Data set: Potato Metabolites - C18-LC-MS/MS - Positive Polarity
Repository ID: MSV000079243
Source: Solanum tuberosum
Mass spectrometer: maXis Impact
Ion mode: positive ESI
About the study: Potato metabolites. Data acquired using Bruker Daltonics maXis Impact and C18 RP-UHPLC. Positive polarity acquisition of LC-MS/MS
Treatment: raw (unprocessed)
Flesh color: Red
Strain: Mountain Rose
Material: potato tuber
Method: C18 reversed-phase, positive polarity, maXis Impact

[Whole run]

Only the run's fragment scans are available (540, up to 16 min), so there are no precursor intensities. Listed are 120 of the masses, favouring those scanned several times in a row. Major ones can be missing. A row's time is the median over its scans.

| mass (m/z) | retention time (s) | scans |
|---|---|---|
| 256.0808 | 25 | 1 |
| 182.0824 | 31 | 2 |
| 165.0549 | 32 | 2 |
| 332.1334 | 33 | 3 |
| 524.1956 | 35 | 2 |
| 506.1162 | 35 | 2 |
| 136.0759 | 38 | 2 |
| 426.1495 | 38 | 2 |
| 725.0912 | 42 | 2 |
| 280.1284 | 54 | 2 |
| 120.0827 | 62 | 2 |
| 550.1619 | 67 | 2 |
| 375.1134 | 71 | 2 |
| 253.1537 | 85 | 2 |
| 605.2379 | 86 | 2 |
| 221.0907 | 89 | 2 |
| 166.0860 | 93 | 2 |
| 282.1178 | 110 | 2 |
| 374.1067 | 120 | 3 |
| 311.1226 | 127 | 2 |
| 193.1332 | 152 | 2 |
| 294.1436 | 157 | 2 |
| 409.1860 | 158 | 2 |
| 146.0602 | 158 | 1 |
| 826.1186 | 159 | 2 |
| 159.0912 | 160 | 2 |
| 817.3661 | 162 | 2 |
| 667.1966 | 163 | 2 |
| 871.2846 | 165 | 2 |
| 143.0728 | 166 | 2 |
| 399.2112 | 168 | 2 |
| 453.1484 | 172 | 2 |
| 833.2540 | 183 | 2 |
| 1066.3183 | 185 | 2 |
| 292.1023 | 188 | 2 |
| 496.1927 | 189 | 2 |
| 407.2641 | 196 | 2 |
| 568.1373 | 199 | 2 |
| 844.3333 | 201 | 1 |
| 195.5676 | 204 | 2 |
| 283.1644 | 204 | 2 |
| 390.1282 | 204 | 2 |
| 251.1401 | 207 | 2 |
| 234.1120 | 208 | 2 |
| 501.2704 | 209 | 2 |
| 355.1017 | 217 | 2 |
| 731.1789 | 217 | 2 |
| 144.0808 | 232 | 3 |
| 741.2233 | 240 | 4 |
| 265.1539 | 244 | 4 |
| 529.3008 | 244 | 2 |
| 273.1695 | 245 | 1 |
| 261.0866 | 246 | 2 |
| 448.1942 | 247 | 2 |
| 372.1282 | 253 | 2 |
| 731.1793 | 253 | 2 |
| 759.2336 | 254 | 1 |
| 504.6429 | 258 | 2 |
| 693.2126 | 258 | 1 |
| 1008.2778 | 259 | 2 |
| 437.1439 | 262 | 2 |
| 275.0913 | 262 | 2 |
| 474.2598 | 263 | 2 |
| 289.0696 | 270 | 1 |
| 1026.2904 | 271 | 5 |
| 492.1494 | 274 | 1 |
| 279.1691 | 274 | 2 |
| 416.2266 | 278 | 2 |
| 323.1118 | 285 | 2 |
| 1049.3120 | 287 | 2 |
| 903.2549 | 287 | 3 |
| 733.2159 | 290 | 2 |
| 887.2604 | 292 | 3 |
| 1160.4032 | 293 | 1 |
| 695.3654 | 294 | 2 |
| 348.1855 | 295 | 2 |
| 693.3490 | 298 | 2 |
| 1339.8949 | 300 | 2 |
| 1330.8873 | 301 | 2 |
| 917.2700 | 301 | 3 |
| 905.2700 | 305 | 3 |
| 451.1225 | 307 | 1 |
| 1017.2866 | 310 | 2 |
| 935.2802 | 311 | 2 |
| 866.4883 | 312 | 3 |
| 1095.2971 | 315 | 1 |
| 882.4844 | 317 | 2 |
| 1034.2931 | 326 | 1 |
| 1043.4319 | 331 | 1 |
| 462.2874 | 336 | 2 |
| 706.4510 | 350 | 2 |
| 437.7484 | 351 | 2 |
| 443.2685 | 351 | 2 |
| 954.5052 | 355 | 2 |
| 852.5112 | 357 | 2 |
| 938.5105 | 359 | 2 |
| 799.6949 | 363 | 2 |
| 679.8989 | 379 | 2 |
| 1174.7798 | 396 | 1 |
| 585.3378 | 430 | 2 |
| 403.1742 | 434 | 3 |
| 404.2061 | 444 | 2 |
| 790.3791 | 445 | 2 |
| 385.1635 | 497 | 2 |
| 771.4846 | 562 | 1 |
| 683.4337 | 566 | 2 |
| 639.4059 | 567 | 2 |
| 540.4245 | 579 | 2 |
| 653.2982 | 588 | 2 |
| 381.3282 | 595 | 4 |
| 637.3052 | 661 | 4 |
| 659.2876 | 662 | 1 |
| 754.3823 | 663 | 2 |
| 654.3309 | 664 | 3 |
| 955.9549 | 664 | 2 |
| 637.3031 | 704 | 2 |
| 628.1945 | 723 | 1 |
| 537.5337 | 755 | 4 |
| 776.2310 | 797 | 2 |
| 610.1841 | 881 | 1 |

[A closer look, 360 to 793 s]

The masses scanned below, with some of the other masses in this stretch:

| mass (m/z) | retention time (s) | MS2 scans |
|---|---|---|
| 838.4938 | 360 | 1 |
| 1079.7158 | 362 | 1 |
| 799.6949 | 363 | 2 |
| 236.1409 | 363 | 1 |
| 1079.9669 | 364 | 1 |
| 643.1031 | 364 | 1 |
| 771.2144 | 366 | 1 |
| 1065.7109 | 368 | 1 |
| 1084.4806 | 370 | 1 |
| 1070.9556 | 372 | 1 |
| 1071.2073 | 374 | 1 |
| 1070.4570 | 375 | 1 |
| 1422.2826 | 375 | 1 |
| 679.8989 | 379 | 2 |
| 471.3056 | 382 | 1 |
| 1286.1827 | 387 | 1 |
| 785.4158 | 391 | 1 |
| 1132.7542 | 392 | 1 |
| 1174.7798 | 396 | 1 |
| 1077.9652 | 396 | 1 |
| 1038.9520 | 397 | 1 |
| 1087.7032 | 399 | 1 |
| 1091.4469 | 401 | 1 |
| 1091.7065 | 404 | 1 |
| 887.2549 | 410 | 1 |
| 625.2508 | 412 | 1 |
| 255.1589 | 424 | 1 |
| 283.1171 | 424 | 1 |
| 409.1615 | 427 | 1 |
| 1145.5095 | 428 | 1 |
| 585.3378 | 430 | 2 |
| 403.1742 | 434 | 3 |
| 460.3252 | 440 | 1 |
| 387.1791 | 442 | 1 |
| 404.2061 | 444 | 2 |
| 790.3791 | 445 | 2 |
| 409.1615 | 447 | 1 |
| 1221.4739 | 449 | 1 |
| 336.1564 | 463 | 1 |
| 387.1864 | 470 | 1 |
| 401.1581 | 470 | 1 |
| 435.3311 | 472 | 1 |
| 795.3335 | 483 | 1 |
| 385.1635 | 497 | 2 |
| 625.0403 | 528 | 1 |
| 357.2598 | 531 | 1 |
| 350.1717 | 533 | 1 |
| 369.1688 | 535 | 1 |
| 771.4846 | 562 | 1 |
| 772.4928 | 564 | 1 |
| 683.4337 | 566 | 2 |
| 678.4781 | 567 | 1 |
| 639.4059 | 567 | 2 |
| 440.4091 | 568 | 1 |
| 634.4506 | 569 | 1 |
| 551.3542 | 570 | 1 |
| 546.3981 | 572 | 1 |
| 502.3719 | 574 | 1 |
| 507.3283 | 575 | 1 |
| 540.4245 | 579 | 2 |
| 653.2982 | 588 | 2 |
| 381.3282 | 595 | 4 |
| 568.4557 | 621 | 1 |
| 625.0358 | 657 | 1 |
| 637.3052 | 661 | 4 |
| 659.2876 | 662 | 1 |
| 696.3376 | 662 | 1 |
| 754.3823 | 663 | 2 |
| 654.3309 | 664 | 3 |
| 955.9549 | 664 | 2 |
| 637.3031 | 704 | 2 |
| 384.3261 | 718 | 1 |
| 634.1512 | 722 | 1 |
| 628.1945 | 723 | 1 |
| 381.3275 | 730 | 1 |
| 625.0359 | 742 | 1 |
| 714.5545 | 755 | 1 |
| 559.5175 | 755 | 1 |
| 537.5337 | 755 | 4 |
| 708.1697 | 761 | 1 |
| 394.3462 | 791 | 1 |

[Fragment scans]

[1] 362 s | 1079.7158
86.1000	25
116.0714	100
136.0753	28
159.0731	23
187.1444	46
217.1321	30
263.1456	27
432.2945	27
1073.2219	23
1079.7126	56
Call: Fragments with one fitting formula: 116.0714 C5H10NO2+. Formula: undetermined. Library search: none.

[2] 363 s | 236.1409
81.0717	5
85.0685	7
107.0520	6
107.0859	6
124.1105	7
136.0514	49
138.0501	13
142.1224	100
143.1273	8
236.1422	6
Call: Fragments with one fitting formula: 107.0859 C8H11+. Ranked ion formulas (unconfirmed): C10H23NO3P+, score 0.24. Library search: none.

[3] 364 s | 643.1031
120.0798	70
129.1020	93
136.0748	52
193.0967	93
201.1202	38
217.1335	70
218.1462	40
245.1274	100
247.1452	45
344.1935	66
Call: Formula: undetermined. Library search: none.

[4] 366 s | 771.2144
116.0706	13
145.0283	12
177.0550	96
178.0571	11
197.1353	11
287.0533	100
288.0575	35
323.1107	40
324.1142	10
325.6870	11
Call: Composition C37H39O18+; not identified further. Likely class: Flavonoids. This scan alone may not settle the call.
Peak assignments: 323.1107 = C16H19O7+; 177.0550 = C10H9O3+; 145.0283 = C9H5O2+

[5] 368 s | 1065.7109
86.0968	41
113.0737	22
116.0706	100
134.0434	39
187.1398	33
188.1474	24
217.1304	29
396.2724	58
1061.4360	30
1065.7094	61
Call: Fragments with one fitting formula: 116.0706 C5H10NO2+, 86.0968 C5H12N+. Possible markers: 86.0968 (leucine or isoleucine immonium). Formula: undetermined. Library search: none.

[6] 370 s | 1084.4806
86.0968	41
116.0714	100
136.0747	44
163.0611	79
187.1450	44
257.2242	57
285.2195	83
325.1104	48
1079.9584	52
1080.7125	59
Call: Fragments with one fitting formula: 116.0714 C5H10NO2+, 86.0968 C5H12N+. Possible markers: 86.0968 (leucine or isoleucine immonium). Formula: undetermined. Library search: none.

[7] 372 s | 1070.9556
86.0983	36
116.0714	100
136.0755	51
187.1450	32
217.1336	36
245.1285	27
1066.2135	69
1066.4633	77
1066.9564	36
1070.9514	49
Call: Fragments with one fitting formula: 116.0714 C5H10NO2+. Formula: undetermined. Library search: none.

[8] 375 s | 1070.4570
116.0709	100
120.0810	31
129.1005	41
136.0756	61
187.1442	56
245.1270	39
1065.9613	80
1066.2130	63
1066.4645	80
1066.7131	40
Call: Fragments with one fitting formula: 120.0810 C8H10N+, 116.0709 C5H10NO2+. Possible markers: 120.0810 (phenylalanine immonium). Formula: undetermined. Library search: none.

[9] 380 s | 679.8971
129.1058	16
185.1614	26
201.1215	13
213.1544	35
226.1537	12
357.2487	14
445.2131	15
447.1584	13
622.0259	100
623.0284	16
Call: Formula: undetermined. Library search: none.

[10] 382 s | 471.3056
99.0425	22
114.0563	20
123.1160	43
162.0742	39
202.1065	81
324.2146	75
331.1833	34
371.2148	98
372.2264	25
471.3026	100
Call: Fragments with one fitting formula: 123.1160 C9H15+. Formula: undetermined. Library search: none.

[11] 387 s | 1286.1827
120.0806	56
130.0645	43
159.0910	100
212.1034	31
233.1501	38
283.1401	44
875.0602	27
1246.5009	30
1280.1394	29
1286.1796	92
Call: Fragments with one fitting formula: 159.0910 C10H11N2+, 130.0645 C9H8N+, 120.0806 C8H10N+. Possible markers: 159.0910 (tryptophan immonium), 130.0645 (indole methylene), 120.0806 (phenylalanine immonium). Formula: undetermined. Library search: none.

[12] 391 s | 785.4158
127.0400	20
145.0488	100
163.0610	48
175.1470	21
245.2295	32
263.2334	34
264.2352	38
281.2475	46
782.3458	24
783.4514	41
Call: Formula: undetermined. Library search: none.

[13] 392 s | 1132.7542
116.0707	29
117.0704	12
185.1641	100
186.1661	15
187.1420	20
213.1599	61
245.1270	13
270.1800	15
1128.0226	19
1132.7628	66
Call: Fragments with one fitting formula: 117.0704 C9H9+, 116.0707 C5H10NO2+. Formula: undetermined. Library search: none.

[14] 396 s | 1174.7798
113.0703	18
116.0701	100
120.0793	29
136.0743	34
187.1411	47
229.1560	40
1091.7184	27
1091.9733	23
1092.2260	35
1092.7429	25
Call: Fragments with one fitting formula: 116.0701 C5H10NO2+, 113.0703 C5H9N2O+. Formula: undetermined. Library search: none.

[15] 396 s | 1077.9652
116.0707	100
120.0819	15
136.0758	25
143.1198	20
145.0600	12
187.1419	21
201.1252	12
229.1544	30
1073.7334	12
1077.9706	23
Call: Fragments with one fitting formula: 145.0600 C5H9N2O3+, 116.0707 C5H10NO2+. Formula: undetermined. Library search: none.

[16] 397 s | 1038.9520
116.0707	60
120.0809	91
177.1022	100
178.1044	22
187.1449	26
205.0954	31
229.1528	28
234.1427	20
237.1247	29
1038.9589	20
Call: Fragments with one fitting formula: 120.0809 C8H10N+, 116.0707 C5H10NO2+. Possible markers: 120.0809 (phenylalanine immonium). Formula: undetermined. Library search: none.

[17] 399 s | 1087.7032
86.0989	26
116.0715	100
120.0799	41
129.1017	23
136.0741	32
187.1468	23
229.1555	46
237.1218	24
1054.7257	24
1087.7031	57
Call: Fragments with one fitting formula: 120.0799 C8H10N+, 116.0715 C5H10NO2+. Possible markers: 120.0799 (phenylalanine immonium). Formula: undetermined. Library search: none.

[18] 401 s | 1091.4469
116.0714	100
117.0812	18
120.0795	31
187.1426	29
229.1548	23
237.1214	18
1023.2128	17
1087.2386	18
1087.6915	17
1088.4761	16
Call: Fragments with one fitting formula: 116.0714 C5H10NO2+. Formula: undetermined. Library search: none.

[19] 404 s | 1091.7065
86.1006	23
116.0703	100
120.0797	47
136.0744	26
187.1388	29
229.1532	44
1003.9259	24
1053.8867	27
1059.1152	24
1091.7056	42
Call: Fragments with one fitting formula: 116.0703 C5H10NO2+. Formula: undetermined. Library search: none.

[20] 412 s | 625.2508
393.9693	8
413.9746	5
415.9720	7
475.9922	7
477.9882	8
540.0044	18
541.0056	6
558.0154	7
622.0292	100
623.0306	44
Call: Ion formula probably C36H37N2O8+. Some main peaks are unassigned, so the spectrum may be mixed.

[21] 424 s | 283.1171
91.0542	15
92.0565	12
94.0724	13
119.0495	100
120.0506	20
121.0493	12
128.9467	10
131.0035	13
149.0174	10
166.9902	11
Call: Ion formula probably C14H19O6+.
Peak assignments: 121.0493 = C4H9O4+ (C10H10O2 lost); 119.0495 = C8H7O+ (C6H12O5 lost); 91.0542 = C7H7+ (C7H12O6 lost)

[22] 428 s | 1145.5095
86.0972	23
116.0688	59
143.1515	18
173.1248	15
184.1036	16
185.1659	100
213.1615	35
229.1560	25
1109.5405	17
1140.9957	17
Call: Fragments with one fitting formula: 86.0972 C5H12N+. Possible markers: 86.0972 (leucine or isoleucine immonium). Formula: undetermined. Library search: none.

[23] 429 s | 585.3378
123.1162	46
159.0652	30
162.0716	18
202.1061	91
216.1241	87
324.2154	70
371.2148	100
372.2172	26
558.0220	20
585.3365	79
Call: Fragments with one fitting formula: 123.1162 C9H15+. Formula: undetermined. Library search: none.

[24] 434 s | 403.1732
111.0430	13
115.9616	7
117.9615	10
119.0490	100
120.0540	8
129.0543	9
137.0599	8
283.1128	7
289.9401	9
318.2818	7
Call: C22H27O7+; most likely C22H26O7 as [M+H]+. No structure assigned. This scan alone may not settle the call.
Peak assignments: 283.1128 = C21H15O+; 137.0599 = C8H9O2+; 129.0543 = C6H9O3+; 119.0490 = C8H7O+

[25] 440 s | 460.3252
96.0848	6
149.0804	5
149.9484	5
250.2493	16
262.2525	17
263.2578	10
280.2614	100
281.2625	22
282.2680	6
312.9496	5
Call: Ion formula probably C24H46NO7+.

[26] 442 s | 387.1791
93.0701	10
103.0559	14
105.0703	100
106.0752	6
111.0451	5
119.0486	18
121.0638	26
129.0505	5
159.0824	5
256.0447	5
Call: C22H27O6+; most likely C22H26O6 as [M+H]+. No structure assigned. This scan alone may not settle the call.
Possible structures for C22H26O6 [M+H]+ (probability): Cc1ccc(C2OC3COC(c4ccc(C)cc4)OC3C(C(O)CO)O2)cc1: 28%; Cc1ccc(C2OC3COC(c4ccccc4C)OC3C(C(O)CO)O2)cc1: 6%; Cc1cccc(C2OC3COC(c4cccc(C)c4)OC3C(C(O)CO)O2)c1: 4%; Cc1ccccc1C1OC2COC(c3ccccc3C)OC2C(C(O)CO)O1: 4%; not listed: 58%
Peak assignments: 119.0486 = C8H7O+; 111.0451 = C6H7O2+; 105.0703 = C8H9+; 93.0701 = C7H9+

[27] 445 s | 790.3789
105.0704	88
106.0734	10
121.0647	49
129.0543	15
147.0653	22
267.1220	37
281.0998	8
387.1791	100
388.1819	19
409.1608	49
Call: Comes out with scan 26, and the two masses fit one molecule, C22H26O6, as [M+H]+ there and [2M+NH4]+ here. So this ion is probably C44H56NO12+.
Peak assignments: 409.1608 = C31H21O+; 387.1791 = C22H27O6+; 267.1220 = C14H19O5+; 147.0653 = C6H11O4+; 129.0543 = C6H9O3+; 121.0647 = C8H9O+; 105.0704 = C8H9+

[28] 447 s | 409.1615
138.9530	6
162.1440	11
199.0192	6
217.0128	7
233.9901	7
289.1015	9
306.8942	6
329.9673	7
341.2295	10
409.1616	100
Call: Comes out with scan 26, and together they fit one molecule, C22H26O6, as [M+H]+ there and [M+Na]+ here. That would make the ion C22H26NaO6+.

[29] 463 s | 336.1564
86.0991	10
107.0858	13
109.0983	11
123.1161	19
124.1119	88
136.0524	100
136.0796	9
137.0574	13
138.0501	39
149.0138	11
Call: Ion formula probably C19H23NNaO3+.
Possible structures for C19H23NO3 [M+Na]+ (probability): Mavoglurant, COC(=O)N1CCC2C1CCCC2(O)C#Cc1cccc(C)c1: 25%; not listed: 75%
Peak assignments: 136.0524 = C8H8O2+•; 124.1119 = C8H14N+; 123.1161 = C9H15+; 107.0858 = C8H11+

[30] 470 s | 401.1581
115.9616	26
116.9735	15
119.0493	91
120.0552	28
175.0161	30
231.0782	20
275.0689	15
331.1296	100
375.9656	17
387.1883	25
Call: Ion formula probably C22H25O7+. This scan alone may not settle the call. Some main peaks are unassigned, so the spectrum may be mixed.

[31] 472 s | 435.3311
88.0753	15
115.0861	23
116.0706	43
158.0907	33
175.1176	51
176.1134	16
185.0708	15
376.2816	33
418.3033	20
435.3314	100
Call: Ion formula probably C24H43N4O3+.

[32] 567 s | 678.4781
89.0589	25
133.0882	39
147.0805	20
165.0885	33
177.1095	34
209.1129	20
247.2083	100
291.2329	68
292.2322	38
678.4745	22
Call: Composition C35H68NO11+; not identified further. This scan alone may not settle the call. Some main peaks are unassigned, so the spectrum may be mixed.

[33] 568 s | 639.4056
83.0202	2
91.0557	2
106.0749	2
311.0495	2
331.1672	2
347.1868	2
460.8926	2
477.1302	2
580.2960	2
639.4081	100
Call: Composition C33H60NaO10+; not identified further. Another ion of the same compound would help confirm this.

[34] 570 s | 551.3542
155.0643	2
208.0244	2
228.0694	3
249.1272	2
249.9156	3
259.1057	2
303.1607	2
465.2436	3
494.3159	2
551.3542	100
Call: Composition C29H52NaO8+; not identified further. Another ion of the same compound would help confirm this.

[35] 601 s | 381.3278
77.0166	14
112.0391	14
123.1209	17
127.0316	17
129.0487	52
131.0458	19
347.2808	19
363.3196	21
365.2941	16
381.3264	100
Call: Fragments with one fitting formula: 112.0391 C5H6NO2+. Formula: undetermined. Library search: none.

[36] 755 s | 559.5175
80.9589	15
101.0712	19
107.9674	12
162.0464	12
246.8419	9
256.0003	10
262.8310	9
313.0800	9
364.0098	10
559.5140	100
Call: Composition C34H68N2NaO2+; not identified further. Another ion of the same compound would help confirm this.

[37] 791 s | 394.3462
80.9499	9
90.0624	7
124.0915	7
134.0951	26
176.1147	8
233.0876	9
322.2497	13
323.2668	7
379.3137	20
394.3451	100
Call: Ion formula probably C28H44N+. This spectrum alone may not be enough to confirm it.

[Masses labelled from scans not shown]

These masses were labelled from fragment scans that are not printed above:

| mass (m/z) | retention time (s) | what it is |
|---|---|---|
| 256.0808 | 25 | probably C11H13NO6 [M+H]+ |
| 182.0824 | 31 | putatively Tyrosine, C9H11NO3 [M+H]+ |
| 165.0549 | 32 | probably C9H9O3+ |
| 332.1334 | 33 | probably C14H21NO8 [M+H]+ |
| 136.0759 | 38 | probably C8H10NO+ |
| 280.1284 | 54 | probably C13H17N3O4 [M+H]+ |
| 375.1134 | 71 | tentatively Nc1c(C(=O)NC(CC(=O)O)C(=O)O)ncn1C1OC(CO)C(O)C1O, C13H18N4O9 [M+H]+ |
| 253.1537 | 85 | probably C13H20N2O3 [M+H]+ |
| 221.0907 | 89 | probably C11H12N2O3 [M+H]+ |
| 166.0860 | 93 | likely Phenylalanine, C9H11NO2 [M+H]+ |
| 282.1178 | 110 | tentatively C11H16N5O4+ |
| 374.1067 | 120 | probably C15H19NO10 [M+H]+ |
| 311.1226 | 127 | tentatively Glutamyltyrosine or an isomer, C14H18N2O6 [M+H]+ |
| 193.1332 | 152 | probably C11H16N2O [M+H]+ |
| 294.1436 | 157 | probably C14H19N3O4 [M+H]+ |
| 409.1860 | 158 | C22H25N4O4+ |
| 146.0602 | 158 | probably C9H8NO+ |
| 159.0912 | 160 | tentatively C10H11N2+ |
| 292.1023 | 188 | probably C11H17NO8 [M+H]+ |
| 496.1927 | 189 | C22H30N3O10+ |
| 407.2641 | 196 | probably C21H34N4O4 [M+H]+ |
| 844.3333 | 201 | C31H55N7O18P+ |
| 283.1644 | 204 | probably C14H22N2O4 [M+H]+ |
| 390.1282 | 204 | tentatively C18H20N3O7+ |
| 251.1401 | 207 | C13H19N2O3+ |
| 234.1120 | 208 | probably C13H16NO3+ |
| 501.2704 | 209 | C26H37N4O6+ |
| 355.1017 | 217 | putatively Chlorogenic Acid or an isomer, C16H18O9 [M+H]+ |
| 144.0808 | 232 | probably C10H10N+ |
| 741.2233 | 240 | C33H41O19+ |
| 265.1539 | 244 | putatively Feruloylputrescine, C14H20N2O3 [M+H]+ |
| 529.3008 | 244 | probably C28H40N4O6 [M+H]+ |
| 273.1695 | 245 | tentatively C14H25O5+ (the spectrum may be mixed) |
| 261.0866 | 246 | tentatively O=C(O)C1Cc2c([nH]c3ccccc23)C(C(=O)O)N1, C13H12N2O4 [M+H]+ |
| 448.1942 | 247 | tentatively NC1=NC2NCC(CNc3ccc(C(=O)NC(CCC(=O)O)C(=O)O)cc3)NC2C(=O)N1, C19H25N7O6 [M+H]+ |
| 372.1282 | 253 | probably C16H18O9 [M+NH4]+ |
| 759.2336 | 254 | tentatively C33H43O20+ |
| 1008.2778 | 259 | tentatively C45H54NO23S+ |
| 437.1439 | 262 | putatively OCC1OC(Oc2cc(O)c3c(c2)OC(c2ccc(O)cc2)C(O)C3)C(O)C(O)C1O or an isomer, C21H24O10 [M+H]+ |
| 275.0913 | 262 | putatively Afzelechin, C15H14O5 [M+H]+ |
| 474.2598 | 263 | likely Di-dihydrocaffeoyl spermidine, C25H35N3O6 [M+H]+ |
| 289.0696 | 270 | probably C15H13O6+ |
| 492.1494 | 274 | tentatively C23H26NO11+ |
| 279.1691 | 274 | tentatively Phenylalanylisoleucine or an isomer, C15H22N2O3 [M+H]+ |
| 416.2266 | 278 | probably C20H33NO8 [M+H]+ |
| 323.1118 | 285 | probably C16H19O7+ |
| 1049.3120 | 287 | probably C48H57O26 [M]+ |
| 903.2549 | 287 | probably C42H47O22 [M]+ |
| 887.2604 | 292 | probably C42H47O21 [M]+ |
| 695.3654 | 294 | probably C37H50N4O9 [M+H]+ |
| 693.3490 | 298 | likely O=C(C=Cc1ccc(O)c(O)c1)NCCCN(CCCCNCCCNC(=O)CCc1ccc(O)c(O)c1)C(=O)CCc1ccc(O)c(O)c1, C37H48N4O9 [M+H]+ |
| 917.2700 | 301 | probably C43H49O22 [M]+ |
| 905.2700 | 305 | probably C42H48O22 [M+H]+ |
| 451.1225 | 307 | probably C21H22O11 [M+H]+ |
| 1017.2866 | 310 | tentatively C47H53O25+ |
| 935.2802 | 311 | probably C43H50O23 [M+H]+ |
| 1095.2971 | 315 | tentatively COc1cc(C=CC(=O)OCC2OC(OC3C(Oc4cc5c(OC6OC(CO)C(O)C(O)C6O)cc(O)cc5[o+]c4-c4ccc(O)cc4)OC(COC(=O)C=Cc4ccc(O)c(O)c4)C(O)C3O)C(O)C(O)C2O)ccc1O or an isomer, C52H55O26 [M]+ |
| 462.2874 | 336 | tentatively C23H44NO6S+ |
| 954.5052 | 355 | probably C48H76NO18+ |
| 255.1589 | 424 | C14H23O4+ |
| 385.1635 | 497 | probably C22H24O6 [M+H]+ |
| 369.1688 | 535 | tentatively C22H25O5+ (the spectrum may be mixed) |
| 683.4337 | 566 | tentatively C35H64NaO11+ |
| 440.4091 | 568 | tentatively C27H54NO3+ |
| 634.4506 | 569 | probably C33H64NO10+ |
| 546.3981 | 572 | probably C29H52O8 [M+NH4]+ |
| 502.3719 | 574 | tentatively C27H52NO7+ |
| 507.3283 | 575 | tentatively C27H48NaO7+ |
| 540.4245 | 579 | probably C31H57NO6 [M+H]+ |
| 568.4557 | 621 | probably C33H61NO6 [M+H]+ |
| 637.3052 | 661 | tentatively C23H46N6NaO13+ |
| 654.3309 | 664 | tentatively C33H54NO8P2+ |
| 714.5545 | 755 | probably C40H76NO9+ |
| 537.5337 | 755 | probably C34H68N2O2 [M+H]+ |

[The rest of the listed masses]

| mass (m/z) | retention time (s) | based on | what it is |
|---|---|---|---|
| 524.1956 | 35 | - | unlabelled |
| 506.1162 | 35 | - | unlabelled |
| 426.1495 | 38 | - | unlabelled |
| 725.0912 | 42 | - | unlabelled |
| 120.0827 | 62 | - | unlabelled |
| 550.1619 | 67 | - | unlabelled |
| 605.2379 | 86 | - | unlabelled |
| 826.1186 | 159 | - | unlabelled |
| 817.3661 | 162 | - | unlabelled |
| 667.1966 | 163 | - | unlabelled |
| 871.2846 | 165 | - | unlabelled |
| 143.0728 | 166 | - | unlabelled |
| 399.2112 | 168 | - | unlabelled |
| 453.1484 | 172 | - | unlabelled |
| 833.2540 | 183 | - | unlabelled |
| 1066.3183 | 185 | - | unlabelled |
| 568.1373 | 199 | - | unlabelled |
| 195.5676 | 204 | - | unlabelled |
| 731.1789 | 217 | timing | probably [2M+Na]+ of the molecule that gives 355.1017 (putatively Chlorogenic Acid or an isomer) |
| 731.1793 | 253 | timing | probably [2M+Na]+ of the molecule that gives 372.1282 (C16H18O9) |
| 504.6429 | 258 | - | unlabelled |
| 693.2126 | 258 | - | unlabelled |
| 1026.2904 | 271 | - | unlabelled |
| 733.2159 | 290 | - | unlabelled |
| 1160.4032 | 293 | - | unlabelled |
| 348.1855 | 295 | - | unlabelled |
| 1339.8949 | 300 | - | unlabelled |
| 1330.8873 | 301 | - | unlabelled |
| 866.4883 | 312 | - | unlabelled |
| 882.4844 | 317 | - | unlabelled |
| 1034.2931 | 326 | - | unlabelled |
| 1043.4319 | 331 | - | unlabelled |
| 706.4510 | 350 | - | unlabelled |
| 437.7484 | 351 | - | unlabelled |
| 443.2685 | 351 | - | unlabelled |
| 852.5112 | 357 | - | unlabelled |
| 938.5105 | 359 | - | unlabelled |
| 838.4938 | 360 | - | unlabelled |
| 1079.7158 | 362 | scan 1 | unlabelled |
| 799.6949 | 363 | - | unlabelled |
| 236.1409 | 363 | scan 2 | unlabelled |
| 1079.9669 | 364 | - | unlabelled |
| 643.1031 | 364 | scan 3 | unlabelled |
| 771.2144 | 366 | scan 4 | probably C37H39O18+ |
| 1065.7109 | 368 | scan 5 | unlabelled |
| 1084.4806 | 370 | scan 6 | unlabelled |
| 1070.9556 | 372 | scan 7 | unlabelled |
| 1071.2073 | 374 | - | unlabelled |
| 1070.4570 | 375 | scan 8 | unlabelled |
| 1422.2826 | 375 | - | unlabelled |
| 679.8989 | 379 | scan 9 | unlabelled |
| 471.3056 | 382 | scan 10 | unlabelled |
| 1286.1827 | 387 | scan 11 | unlabelled |
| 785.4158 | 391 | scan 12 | unlabelled |
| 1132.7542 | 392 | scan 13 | unlabelled |
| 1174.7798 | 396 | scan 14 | unlabelled |
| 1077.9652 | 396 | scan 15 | unlabelled |
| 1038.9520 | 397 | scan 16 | unlabelled |
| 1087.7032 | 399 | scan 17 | unlabelled |
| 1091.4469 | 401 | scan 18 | unlabelled |
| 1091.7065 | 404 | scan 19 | unlabelled |
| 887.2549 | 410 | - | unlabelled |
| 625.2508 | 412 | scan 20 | tentatively C36H37N2O8+ (the spectrum may be mixed) |
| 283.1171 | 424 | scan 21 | tentatively C14H19O6+ |
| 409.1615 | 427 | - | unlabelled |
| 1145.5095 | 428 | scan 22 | unlabelled |
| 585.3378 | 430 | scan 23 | unlabelled |
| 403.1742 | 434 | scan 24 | probably C22H26O7 [M+H]+ |
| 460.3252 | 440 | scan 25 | tentatively C24H46NO7+ |
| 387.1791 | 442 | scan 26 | probably C22H26O6 [M+H]+ |
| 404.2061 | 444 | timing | probably [M+NH4]+ of the molecule that gives 387.1791 (C22H26O6) |
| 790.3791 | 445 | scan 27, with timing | probably [2M+NH4]+ of the molecule that gives 387.1791 (C22H26O6) |
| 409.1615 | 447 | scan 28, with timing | probably [M+Na]+ of the molecule that gives 387.1791 (C22H26O6) |
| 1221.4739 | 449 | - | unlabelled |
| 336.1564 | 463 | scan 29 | tentatively C19H23NNaO3+ |
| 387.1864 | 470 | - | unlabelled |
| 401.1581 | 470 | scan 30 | tentatively C22H25O7+ (the spectrum may be mixed) |
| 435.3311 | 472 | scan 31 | tentatively C24H43N4O3+ |
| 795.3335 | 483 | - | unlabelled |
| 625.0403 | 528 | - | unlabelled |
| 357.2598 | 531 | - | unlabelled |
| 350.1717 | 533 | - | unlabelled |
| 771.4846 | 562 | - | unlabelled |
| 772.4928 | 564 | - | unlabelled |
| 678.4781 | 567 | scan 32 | probably C35H68NO11+ (the spectrum may be mixed) |
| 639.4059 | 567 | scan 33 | probably C33H60NaO10+ |
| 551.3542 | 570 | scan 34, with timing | probably [M+Na]+ of the molecule that gives 546.3981 (C29H52O8) |
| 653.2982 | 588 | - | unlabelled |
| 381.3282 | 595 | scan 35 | unlabelled |
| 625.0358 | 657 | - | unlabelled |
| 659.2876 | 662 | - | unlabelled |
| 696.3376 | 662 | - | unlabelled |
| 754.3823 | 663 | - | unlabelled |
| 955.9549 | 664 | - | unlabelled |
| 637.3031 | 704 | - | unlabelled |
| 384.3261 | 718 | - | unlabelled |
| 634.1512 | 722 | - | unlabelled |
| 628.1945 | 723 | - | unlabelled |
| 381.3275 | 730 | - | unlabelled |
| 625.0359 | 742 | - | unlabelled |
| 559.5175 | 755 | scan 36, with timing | probably [M+Na]+ of the molecule that gives 537.5337 (C34H68N2O2) |
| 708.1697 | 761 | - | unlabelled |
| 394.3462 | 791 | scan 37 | tentatively C28H44N+ |
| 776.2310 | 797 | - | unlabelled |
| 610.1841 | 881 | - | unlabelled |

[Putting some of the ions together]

- At 217 s, 2 masses probably come from one molecule, putatively Chlorogenic Acid or an isomer (C16H18O9): 355.1017 [M+H]+ and 731.1789 [2M+Na]+.
- At 253 s, 2 masses probably come from one molecule, C16H18O9: 372.1282 [M+NH4]+ and 731.1793 [2M+Na]+.
- At 442 s, 4 masses probably come from one molecule, C22H26O6: 387.1791 [M+H]+, 409.1615 [M+Na]+, 404.2061 [M+NH4]+ and 790.3791 [2M+NH4]+.
- At 572 s, 2 masses probably come from one molecule, C29H52O8: 546.3981 [M+NH4]+ and 551.3542 [M+Na]+.
- At 755 s, 2 masses probably come from one molecule, C34H68N2O2: 537.5337 [M+H]+ and 559.5175 [M+Na]+.